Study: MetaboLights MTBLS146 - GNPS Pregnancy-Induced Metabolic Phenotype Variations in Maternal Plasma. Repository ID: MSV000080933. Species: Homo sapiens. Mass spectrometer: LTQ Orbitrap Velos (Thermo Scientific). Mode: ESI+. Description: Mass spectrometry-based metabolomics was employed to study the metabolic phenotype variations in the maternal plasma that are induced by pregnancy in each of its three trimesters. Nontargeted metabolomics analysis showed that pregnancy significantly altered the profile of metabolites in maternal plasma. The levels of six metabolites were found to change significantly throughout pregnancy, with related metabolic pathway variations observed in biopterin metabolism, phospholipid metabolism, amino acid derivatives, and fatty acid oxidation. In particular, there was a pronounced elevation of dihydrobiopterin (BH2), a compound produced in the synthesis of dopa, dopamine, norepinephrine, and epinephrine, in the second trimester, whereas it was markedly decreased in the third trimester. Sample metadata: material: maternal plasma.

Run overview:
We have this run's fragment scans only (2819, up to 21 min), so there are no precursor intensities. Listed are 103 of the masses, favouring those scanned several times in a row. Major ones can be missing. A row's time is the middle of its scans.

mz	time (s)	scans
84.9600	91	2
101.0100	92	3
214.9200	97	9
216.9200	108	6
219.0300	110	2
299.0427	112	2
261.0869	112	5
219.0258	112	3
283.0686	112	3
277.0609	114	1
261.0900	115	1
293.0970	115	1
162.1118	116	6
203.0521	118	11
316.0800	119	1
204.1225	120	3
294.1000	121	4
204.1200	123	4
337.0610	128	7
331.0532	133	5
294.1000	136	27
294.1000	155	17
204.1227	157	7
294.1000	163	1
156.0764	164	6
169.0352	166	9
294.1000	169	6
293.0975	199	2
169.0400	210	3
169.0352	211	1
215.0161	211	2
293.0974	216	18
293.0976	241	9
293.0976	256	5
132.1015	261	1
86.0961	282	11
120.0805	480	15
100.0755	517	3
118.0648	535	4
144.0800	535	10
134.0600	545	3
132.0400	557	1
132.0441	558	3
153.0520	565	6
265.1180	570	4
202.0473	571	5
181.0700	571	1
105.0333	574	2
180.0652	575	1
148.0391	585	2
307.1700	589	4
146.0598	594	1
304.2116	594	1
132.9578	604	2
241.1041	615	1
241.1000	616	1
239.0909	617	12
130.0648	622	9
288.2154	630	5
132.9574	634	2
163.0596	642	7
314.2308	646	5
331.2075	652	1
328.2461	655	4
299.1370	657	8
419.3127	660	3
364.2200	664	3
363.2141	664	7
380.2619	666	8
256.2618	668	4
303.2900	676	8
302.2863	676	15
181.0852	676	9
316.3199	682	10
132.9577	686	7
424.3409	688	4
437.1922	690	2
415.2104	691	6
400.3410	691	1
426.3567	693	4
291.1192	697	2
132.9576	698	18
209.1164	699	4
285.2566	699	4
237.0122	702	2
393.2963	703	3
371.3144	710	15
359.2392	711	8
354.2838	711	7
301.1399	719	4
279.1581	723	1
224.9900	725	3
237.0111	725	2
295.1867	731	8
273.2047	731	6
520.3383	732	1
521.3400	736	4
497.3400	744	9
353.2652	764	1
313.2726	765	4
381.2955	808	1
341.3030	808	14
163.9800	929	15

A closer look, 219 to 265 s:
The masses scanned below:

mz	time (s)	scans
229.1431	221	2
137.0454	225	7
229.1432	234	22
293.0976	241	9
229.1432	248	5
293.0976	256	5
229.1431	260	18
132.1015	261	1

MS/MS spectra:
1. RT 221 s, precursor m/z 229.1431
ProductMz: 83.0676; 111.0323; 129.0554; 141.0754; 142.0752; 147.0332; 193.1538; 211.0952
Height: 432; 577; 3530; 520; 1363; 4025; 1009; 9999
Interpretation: Ion formula probably C12H21O4+. This scan alone may not settle the call. Some main peaks are unassigned, so the spectrum may be mixed.

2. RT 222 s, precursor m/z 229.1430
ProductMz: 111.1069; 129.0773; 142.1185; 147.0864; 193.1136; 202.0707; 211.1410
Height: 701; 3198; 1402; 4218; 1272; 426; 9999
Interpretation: Ion formula probably C12H21O4+. This scan alone may not settle the call. Some main peaks are unassigned, so the spectrum may be mixed.

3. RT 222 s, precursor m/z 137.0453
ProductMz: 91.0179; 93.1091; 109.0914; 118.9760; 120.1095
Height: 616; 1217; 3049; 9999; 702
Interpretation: Ion formula probably C5H5N4O+. This scan alone may not settle the call. Some main peaks are unassigned, so the spectrum may be mixed.

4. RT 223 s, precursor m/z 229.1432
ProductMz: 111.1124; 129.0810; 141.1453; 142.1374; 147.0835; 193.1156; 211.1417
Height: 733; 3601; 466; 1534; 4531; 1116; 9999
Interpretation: Ion C12H21O4+, likely [M+H]+ of C12H20O4; structure open. Some main peaks are unassigned, so the spectrum may be mixed.

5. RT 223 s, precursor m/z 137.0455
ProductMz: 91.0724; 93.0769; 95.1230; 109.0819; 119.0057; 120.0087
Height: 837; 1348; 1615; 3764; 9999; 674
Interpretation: Ion formula probably C5H5N4O+. This scan alone may not settle the call. Some main peaks are unassigned, so the spectrum may be mixed.

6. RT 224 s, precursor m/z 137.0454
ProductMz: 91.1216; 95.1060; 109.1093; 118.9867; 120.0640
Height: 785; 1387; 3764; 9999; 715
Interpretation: Ion formula probably C5H5N4O+. This scan alone may not settle the call. Some main peaks are unassigned, so the spectrum may be mixed.

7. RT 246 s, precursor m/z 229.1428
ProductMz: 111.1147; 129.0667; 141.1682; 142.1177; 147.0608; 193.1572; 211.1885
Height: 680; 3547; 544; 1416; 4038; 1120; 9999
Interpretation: Ion formula probably C12H21O4+. This scan alone may not settle the call. Some main peaks are unassigned, so the spectrum may be mixed.

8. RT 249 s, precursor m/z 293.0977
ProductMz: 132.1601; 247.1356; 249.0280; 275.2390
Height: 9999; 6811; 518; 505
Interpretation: Ion formula probably C10H17N2O8+. This ion alone may not settle the call. Some main peaks are unassigned, so the spectrum may be mixed.

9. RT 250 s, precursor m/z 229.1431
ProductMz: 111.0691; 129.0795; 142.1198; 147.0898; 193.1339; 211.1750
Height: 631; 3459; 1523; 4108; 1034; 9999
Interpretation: Composition C12H21O4+; not identified further. This scan alone may not settle the call. Some main peaks are unassigned, so the spectrum may be mixed.

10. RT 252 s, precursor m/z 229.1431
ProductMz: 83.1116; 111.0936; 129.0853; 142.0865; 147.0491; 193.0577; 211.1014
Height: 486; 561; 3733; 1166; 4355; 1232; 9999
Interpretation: Ion formula probably C12H21O4+. This scan alone may not settle the call. Some main peaks are unassigned, so the spectrum may be mixed.

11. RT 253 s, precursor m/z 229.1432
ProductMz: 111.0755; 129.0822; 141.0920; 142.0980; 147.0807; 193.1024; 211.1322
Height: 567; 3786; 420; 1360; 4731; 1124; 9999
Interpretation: Ion C12H21O4+, likely [M+H]+ of C12H20O4; structure open. This scan alone may not settle the call. (p = 0.72).
Annotated peaks: 141.0920: C8H13O2+ (C4H8O2 lost); 147.0807: C10H11O+; 211.1322: C12H19O3+ (H2O lost)

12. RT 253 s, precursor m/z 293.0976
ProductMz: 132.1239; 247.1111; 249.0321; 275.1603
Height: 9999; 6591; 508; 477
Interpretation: Ion formula probably C10H17N2O8+. This ion alone may not settle the call. Some main peaks are unassigned, so the spectrum may be mixed.

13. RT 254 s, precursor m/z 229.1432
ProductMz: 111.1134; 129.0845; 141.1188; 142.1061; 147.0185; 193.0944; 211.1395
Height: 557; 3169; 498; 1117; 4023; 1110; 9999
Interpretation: Ion formula probably C12H21O4+. This scan alone may not settle the call. Some main peaks are unassigned, so the spectrum may be mixed.

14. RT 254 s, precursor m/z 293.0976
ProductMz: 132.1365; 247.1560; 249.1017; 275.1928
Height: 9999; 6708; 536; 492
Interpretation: Ion formula probably C10H17N2O8+. This ion alone may not settle the call. Some main peaks are unassigned, so the spectrum may be mixed.

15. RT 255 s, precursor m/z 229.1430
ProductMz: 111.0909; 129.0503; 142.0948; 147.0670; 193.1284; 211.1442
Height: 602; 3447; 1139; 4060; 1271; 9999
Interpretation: Ion formula probably C12H21O4+. This scan alone may not settle the call. Some main peaks are unassigned, so the spectrum may be mixed.

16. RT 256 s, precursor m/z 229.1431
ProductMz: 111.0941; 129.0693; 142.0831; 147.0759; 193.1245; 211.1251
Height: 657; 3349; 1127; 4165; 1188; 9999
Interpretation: Ion C12H21O4+, likely [M+H]+ of C12H20O4; structure open. Some main peaks are unassigned, so the spectrum may be mixed.

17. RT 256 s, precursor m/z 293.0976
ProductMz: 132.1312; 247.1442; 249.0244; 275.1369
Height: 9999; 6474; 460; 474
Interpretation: Ion formula probably C10H17N2O8+. This ion alone may not settle the call. Some main peaks are unassigned, so the spectrum may be mixed.

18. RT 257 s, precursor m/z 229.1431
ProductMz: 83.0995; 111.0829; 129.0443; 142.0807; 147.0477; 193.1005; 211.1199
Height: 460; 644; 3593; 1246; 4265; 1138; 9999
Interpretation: Ion formula probably C12H21O4+. This scan alone may not settle the call. Some main peaks are unassigned, so the spectrum may be mixed.

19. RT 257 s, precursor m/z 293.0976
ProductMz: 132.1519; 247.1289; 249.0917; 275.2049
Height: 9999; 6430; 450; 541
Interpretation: Ion formula probably C10H17N2O8+. This ion alone may not settle the call. Some main peaks are unassigned, so the spectrum may be mixed.

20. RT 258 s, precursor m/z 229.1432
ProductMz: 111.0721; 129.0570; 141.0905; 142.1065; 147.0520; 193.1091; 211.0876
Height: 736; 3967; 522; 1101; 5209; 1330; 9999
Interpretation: Ion formula probably C12H21O4+. This scan alone may not settle the call. Some main peaks are unassigned, so the spectrum may be mixed.

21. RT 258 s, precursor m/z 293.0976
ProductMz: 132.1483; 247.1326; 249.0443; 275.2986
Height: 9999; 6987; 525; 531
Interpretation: Ion formula probably C10H17N2O8+. This ion alone may not settle the call. Some main peaks are unassigned, so the spectrum may be mixed.

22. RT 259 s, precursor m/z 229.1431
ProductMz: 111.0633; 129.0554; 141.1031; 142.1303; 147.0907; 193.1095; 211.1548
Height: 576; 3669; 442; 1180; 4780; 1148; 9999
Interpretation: Ion formula probably C12H21O4+. This scan alone may not settle the call. Some main peaks are unassigned, so the spectrum may be mixed.

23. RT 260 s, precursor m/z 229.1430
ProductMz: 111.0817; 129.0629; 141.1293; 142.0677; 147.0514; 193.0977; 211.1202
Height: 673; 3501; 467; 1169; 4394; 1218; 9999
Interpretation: Ion formula probably C12H21O4+. This scan alone may not settle the call. Some main peaks are unassigned, so the spectrum may be mixed.

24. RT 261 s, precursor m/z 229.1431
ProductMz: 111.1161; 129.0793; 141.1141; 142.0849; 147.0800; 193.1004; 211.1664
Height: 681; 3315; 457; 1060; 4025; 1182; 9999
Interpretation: Composition C12H21O4+; not identified further. This scan alone may not settle the call. Some main peaks are unassigned, so the spectrum may be mixed.

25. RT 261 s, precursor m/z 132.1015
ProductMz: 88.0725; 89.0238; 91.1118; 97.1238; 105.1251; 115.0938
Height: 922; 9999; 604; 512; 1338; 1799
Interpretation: Ion formula probably C6H14NO2+. This scan alone may not settle the call. Some main peaks are unassigned, so the spectrum may be mixed.

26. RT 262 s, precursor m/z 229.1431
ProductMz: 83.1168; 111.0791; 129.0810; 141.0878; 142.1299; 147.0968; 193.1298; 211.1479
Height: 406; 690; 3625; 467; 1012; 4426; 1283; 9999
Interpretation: Ion formula probably C12H21O4+. This scan alone may not settle the call. Some main peaks are unassigned, so the spectrum may be mixed.

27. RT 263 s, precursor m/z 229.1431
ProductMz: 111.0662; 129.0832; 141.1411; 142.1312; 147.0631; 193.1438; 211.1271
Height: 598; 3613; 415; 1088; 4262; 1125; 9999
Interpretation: Ion C12H21O4+, likely [M+H]+ of C12H20O4; structure open. Some main peaks are unassigned, so the spectrum may be mixed.

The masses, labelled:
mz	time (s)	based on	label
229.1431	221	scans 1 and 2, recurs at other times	tentatively C12H21O4+ (the spectrum may be mixed) (perhaps background, or a peak's tail)
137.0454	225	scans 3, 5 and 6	tentatively C5H5N4O+ (the spectrum may be mixed)
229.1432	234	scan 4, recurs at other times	probably C12H20O4 [M+H]+ (the spectrum may be mixed) (perhaps background, or a peak's tail)
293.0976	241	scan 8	tentatively C10H17N2O8+ (the spectrum may be mixed)
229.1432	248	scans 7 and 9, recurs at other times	tentatively C12H21O4+ (the spectrum may be mixed) (perhaps background, or a peak's tail)
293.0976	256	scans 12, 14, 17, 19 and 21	tentatively C10H17N2O8+ (the spectrum may be mixed)
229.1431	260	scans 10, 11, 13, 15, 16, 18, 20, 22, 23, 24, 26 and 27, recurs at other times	probably C12H20O4 [M+H]+ (perhaps background, or a peak's tail)
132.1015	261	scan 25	tentatively C6H14NO2+ (the spectrum may be mixed)